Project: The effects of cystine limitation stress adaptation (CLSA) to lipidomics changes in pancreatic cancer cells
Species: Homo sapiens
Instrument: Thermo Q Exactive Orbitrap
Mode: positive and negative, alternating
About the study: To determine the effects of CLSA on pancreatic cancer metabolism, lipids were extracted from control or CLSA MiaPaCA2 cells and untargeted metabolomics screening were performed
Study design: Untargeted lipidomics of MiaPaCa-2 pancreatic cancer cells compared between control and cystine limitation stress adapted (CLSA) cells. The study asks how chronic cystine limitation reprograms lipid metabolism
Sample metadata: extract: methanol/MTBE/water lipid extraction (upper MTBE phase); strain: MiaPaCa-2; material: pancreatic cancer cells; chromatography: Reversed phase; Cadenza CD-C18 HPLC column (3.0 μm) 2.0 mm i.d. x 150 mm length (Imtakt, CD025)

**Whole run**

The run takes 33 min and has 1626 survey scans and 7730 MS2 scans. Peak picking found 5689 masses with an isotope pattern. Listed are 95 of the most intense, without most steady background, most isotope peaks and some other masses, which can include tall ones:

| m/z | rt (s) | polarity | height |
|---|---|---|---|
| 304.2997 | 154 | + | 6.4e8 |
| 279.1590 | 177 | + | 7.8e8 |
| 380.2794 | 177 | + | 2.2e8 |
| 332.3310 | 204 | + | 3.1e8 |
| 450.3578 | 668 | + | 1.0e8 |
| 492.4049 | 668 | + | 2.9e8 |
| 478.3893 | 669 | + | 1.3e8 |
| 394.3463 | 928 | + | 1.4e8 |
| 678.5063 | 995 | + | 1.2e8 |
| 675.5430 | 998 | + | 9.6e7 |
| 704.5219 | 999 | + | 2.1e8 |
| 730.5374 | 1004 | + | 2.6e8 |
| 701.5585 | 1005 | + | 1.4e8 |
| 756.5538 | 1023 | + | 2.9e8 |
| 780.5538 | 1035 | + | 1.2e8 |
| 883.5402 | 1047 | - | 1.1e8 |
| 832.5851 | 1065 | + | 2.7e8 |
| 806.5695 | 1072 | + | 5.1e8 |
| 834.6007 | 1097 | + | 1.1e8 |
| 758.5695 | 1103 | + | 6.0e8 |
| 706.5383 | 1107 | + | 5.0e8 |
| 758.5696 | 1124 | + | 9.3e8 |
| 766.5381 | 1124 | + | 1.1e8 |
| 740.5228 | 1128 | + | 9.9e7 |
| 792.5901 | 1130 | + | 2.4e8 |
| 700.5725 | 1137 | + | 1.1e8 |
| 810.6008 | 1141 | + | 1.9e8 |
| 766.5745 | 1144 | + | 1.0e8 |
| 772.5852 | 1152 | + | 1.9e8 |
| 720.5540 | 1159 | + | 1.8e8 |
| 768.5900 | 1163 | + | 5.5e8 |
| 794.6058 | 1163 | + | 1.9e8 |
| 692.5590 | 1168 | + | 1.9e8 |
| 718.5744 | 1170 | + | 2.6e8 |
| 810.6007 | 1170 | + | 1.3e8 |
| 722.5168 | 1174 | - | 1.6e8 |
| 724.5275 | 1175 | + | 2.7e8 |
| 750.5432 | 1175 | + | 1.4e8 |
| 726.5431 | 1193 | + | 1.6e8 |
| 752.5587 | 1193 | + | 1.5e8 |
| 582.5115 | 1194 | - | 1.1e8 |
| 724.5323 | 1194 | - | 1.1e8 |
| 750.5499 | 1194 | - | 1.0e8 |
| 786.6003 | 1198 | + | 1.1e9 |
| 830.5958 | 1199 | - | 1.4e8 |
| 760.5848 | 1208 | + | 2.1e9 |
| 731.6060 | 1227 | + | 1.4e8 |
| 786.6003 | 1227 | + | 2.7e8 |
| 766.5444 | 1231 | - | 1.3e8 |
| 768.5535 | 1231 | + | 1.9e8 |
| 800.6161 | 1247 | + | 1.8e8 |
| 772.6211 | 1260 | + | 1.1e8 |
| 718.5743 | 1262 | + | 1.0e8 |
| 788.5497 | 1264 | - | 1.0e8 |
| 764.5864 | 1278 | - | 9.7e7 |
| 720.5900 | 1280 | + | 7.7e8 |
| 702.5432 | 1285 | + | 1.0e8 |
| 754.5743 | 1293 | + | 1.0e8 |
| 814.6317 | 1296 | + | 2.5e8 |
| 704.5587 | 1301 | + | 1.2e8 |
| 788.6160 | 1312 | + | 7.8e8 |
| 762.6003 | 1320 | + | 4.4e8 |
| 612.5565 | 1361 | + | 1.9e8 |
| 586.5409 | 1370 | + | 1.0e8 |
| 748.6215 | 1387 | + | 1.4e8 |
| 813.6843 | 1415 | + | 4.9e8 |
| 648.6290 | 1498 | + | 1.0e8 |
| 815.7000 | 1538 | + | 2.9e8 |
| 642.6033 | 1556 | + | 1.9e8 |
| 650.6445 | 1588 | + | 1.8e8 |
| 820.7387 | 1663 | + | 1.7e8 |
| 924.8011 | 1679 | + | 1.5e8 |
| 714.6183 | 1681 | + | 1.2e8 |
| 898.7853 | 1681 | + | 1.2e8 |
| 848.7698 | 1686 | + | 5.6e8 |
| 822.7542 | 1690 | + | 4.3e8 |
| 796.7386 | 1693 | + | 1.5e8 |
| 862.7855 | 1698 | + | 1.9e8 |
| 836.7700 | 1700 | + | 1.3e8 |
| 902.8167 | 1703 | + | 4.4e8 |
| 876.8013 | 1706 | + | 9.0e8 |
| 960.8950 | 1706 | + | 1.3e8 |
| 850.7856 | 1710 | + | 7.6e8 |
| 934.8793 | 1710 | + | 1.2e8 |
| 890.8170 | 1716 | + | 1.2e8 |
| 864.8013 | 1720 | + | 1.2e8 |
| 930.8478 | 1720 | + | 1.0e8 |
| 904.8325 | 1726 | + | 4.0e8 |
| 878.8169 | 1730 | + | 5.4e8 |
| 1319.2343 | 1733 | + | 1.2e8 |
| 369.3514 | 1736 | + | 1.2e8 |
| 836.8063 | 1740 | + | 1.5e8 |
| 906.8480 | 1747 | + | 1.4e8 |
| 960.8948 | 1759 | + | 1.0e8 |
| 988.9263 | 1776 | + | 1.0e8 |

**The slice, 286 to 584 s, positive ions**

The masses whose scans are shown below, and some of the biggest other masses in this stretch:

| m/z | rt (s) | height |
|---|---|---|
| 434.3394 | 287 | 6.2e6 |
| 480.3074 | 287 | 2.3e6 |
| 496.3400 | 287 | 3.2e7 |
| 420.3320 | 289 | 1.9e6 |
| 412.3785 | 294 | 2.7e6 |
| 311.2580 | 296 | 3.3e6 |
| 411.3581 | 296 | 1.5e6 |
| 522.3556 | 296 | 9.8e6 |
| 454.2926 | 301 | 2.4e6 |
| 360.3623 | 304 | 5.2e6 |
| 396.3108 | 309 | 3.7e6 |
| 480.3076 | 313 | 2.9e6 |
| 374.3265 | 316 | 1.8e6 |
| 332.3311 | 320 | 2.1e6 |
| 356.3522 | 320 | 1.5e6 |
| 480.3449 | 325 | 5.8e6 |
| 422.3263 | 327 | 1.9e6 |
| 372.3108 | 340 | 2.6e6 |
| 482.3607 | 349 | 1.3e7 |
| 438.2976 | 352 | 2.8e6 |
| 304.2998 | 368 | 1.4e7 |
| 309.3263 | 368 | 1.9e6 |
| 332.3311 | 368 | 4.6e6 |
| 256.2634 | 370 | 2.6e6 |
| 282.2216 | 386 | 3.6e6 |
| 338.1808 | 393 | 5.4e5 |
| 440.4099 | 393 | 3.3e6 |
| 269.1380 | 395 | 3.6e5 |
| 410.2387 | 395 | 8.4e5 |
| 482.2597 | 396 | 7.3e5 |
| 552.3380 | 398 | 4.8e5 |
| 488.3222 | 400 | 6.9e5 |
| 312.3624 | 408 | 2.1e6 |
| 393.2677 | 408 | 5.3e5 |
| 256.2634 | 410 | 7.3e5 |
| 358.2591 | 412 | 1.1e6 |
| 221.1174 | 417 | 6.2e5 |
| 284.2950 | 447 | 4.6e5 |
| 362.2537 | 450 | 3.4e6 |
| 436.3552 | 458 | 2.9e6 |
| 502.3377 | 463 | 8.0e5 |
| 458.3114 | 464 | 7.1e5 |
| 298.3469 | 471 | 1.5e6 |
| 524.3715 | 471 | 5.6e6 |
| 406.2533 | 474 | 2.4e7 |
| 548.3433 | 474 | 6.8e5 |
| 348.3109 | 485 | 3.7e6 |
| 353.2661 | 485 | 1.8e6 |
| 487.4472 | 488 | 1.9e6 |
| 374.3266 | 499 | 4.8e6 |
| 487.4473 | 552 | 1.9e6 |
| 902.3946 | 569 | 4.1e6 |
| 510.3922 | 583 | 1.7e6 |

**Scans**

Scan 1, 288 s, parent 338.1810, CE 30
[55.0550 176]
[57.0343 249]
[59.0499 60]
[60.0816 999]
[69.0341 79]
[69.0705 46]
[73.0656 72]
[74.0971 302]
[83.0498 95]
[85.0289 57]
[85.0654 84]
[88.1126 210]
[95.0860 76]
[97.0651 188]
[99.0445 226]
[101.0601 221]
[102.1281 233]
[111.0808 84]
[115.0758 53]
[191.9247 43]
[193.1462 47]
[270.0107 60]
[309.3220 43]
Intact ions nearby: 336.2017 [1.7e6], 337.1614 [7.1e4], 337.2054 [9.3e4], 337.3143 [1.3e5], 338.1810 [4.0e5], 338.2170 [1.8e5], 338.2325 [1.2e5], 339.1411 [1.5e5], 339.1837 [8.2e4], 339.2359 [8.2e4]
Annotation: Assigned ions: 101.0601 C5H9O2+, 99.0445 C5H7O2+, 57.0343 C3H5O+. Best ion formula, uncertain: C14H28NO8+.

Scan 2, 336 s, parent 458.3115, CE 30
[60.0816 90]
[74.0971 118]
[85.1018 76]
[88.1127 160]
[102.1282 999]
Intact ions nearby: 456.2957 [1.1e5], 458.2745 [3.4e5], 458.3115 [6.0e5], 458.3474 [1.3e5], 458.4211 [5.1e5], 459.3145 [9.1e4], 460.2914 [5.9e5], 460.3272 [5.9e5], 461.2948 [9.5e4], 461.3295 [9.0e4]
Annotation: Candidate ion formulas, none certain: C24H44NO7+, score 0.87. Under C24H44NO7+: peaks explained: 102.1282 C6H16N+, 88.1127 C5H14N+. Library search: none. The spectrum may be mixed.

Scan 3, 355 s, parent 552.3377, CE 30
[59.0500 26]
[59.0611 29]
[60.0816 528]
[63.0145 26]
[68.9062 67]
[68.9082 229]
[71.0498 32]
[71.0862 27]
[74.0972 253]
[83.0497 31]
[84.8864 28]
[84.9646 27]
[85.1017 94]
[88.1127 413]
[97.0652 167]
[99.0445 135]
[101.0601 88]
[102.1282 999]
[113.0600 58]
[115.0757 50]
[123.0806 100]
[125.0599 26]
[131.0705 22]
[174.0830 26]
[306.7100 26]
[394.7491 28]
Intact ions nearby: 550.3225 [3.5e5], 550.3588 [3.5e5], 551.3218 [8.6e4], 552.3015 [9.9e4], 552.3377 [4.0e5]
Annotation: By mass alone: 102.1282 C6H16N+, 99.0445 C5H7O2+, 97.0652 C6H9O+, 88.1127 C5H14N+, 74.0972 C4H12N+. Formula: undetermined. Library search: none.

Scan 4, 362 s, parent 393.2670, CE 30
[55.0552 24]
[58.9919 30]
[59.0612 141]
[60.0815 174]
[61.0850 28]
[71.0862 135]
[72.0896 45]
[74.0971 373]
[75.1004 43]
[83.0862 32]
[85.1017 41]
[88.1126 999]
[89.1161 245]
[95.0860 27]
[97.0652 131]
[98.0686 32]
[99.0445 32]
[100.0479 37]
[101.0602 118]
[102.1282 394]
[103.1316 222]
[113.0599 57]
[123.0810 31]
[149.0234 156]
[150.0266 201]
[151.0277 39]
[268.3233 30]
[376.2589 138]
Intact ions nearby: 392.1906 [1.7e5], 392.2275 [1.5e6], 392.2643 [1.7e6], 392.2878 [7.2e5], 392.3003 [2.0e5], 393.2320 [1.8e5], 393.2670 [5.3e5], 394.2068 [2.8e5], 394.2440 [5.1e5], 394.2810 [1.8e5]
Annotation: By mass alone: 102.1282 C6H16N+, 88.1126 C5H14N+, 74.0971 C4H12N+, 60.0815 C3H10N+, 59.0612 C2H7N2+. Formula: undetermined. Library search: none.

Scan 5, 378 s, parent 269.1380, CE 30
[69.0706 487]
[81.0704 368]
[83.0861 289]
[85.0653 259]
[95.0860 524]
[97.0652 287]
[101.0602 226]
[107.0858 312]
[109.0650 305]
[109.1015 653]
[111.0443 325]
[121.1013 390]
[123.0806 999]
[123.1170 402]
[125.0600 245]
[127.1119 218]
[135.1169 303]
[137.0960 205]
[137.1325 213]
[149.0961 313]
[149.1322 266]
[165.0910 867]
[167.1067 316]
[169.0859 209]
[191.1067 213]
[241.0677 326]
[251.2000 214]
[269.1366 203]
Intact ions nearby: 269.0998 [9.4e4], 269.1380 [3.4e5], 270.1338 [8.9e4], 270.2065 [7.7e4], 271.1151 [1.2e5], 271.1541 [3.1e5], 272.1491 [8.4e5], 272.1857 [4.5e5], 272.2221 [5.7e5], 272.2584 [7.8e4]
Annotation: Precursor loses C5H8O4 to 137.0960, C6H10O4 to 123.0806, C6H10O5 to 107.0858. Best ion formula, uncertain: C14H21O5+. The call may need more than this one scan.

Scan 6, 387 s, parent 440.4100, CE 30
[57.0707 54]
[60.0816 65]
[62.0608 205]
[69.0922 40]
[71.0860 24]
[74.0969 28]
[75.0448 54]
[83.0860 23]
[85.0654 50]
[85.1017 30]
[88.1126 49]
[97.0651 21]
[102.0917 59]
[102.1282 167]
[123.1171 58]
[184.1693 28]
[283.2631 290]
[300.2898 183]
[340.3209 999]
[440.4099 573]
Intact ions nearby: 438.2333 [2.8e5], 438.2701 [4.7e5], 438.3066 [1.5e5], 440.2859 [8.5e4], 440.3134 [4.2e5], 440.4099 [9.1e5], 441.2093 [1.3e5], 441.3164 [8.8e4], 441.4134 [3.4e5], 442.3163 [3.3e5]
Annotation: Fragment formulas: 340.3209 C21H42NO2+, 283.2631 C18H35O2+, 62.0608 C2H8NO+. Ion C27H54NO3+, likely [M+H]+ of C27H53NO3; structure open.
Candidates for C27H53NO3 [M+H]+, with the chance of each: CCCCCCCCCCCCCCCC(=O)OCCN1C(C)(C)CC(O)CC1(C)C (in silico): 0.20; not listed: 0.80

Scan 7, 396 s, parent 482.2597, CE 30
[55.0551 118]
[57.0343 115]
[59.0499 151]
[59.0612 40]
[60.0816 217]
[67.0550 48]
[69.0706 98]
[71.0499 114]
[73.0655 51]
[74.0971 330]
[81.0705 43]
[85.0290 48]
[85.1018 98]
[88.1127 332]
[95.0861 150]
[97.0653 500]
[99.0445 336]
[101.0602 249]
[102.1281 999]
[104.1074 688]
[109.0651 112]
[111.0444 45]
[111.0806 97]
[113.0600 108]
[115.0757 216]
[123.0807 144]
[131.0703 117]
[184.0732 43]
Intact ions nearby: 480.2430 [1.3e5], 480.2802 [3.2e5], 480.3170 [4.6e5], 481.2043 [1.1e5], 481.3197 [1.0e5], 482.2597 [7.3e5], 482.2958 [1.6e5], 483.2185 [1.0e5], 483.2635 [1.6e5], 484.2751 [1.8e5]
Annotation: Composition C21H40NO11+; not identified further.

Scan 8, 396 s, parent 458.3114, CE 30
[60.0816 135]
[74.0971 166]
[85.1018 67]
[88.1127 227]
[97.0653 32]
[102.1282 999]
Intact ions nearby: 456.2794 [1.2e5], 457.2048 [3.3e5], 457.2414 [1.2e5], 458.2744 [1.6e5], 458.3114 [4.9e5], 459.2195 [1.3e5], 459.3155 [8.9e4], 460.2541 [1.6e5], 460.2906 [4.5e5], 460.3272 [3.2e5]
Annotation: Candidate ion formulas, none certain: C24H44NO7+, score 0.87. Under C24H44NO7+: peaks explained: 102.1282 C6H16N+, 88.1127 C5H14N+. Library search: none.

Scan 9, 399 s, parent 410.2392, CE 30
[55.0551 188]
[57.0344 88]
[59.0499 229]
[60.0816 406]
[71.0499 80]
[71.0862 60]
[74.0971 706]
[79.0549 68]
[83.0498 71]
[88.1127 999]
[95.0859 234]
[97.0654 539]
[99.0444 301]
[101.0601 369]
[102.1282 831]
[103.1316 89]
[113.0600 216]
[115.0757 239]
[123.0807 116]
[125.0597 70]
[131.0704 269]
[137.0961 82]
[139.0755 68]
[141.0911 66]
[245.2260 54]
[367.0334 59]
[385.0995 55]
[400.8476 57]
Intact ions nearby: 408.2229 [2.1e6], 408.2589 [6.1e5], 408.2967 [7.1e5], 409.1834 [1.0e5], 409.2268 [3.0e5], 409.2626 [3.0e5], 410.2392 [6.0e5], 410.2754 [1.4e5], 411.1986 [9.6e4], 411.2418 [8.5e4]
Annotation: Peaks explained: 131.0704 C6H11O3+, 115.0757 C6H11O2+, 101.0601 C5H9O2+, 99.0444 C5H7O2+, 97.0654 C6H9O+, 95.0859 C7H11+. Composition C18H36NO9+; not identified further.

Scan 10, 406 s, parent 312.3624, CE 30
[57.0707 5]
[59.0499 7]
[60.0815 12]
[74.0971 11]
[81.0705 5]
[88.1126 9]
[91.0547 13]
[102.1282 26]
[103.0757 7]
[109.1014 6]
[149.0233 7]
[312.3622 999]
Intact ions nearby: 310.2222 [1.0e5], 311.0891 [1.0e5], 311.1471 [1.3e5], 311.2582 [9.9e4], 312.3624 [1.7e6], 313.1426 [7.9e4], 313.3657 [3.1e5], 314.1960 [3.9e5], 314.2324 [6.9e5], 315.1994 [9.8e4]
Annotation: Best ion formula, uncertain: C21H46N+.

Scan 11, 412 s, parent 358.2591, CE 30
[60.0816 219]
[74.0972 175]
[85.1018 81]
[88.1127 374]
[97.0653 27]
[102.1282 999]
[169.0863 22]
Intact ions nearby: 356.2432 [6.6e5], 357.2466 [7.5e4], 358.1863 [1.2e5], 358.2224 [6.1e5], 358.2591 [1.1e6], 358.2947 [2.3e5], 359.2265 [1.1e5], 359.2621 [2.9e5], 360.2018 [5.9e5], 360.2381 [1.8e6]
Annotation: Fragments: 102.1282 C6H16N+, 88.1127 C5H14N+, 74.0972 C4H12N+, 60.0816 C3H10N+. Best ion formula, uncertain: C19H36NO5+.

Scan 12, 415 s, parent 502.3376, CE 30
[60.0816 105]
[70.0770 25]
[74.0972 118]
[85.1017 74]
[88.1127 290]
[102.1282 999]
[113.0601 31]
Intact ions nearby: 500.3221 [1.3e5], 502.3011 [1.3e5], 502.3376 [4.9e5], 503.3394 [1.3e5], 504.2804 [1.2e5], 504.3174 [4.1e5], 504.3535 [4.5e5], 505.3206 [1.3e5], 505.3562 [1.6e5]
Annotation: Candidate ion formulas, none certain: C26H48NO8+, score 0.89. Under C26H48NO8+: assigned ions: 102.1282 C6H16N+, 88.1127 C5H14N+, 74.0972 C4H12N+. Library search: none.

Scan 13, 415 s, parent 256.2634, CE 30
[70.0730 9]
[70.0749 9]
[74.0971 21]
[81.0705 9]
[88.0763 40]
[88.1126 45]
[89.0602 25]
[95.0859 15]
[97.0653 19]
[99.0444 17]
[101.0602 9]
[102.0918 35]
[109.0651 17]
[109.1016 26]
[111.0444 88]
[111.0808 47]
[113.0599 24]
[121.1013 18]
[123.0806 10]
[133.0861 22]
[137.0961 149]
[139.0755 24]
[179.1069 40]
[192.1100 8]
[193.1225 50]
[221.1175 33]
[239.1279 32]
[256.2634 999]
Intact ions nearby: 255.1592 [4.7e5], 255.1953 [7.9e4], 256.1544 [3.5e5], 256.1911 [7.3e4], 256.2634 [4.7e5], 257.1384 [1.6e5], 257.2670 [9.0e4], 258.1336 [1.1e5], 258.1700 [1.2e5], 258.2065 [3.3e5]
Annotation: Best ion formula, uncertain: C16H34NO+. A better scan would help confirm this.

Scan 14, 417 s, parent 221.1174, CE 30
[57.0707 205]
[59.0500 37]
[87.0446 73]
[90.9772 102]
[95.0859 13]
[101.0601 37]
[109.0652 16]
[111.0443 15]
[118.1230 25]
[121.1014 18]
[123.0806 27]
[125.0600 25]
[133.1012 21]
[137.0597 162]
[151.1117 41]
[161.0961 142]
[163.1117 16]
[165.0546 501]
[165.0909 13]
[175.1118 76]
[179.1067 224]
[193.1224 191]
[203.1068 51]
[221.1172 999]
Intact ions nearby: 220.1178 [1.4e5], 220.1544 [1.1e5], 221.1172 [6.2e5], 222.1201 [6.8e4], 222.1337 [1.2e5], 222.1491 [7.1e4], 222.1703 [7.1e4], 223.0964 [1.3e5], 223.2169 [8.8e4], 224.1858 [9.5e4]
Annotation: Precursor loses CO to 193.1224, C2H2O to 179.1067, C4H8 to 165.0546, C2H4O2 to 161.0961. Fragments: 179.1067 C11H15O2+, 165.0546 C9H9O3+. Ion C13H17O3+, likely [M+H]+ of C13H16O3; structure open.

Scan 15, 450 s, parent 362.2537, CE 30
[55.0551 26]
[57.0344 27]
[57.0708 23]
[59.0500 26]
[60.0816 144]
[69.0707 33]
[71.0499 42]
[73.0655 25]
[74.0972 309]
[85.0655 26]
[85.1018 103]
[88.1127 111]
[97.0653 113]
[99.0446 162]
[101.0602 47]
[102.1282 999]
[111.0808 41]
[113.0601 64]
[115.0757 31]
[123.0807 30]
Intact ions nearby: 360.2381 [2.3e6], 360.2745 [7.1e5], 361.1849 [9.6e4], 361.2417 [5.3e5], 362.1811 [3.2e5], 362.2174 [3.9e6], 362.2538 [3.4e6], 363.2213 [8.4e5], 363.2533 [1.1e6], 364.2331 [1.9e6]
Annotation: Assigned product ions: 99.0446 C5H7O2+, 97.0653 C6H9O+. Composition C18H36NO6+; not identified further.

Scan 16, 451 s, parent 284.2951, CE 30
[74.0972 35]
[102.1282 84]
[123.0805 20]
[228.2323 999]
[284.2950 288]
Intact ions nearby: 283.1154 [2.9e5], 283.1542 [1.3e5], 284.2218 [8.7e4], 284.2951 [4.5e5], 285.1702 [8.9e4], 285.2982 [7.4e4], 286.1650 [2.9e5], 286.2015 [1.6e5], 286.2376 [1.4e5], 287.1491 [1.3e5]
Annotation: Peaks explained: 228.2323 C14H30NO+, 102.1282 C6H16N+. Ion C18H38NO+, likely [M+H]+ of C18H37NO; structure open.

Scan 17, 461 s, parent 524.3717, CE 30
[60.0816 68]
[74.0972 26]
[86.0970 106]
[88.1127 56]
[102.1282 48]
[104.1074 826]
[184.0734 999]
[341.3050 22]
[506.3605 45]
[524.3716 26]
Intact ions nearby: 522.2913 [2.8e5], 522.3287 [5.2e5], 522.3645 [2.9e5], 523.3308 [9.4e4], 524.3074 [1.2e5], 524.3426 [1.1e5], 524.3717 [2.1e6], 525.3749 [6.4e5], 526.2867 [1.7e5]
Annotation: Assigned ions: 184.0734 C5H15NO4P+, 104.1074 C5H14NO+, 86.0970 C5H12N+, 60.0816 C3H10N+. [M+H]+ of LPC 18:0, C26H54NO7P (rule-based lipid annotation). Branching and the place of the chain on the backbone are not determined.

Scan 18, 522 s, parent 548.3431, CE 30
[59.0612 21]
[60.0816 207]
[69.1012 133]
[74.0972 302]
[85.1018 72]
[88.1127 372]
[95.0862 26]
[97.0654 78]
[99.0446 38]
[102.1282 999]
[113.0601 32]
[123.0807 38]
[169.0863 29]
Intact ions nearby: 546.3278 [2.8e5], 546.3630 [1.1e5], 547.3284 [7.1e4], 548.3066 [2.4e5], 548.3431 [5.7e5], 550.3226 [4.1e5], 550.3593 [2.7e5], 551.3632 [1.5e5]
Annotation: Candidate ion formulas, none certain: C27H50NO10+, score 0.67. Under C27H50NO10+: fragments: 97.0654 C6H9O+, 85.1018 C6H13+. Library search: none.

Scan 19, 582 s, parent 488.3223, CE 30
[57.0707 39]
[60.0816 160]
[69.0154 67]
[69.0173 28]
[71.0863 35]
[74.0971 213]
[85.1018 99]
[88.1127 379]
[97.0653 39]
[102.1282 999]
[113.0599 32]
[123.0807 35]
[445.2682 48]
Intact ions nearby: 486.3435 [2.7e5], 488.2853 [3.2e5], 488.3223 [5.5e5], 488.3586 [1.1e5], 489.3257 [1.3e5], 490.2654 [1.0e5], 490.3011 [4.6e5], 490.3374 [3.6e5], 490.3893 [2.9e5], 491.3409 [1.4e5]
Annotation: By mass alone: 102.1282 C6H16N+, 88.1127 C5H14N+, 85.1018 C6H13+, 74.0971 C4H12N+. Candidate ion formulas, none certain: C25H46NO8+, score 0.75. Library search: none.

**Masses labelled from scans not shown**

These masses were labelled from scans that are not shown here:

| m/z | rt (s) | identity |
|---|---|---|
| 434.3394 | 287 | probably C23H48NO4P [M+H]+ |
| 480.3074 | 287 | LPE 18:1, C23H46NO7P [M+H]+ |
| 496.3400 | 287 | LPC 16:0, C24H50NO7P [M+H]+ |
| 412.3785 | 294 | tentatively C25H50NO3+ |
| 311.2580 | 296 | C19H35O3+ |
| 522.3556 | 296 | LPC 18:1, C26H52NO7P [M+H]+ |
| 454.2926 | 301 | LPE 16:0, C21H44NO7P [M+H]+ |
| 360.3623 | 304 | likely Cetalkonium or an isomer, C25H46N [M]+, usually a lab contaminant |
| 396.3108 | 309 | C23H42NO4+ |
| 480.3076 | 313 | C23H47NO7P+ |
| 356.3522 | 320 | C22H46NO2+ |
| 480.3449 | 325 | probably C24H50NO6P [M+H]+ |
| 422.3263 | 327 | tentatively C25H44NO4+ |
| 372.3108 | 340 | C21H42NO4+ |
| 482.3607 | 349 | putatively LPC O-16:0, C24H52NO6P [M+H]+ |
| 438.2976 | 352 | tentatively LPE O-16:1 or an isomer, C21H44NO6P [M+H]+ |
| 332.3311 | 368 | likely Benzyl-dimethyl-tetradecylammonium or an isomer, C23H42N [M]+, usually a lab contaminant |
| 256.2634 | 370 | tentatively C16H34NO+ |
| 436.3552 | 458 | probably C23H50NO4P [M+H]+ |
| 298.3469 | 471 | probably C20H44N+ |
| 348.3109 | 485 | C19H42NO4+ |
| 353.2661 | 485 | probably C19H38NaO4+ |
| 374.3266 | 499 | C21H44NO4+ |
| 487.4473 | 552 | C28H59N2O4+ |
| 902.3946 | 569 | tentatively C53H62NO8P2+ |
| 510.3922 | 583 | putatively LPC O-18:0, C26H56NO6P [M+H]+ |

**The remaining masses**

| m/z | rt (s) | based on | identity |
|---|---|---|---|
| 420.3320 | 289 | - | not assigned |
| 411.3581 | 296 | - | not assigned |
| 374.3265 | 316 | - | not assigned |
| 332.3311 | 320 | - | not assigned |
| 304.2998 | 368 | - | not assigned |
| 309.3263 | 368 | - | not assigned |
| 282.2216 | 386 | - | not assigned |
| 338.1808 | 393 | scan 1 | tentatively C14H28NO8+ |
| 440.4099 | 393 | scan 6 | probably C27H53NO3 [M+H]+ |
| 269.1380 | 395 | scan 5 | tentatively C14H21O5+ |
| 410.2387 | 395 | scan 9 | C18H36NO9+ |
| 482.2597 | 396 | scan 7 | C21H40NO11+ |
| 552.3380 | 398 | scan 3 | not assigned |
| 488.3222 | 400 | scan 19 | not assigned |
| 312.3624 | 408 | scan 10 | tentatively C21H46N+ |
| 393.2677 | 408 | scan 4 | not assigned |
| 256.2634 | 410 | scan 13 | tentatively C16H34NO+ |
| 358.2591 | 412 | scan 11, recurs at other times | tentatively C19H36NO5+ (perhaps background, or a peak's tail) |
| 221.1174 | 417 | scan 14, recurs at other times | probably C13H16O3 [M+H]+ (perhaps background, or a peak's tail) |
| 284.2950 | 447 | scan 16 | probably C18H37NO [M+H]+ |
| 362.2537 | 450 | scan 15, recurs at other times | C18H36NO6+ (perhaps background, or a peak's tail) |
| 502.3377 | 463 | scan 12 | not assigned |
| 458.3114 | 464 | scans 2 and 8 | not assigned |
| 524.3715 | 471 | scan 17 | LPC 18:0, C26H54NO7P [M+H]+ |
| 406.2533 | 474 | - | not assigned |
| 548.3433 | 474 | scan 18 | not assigned |
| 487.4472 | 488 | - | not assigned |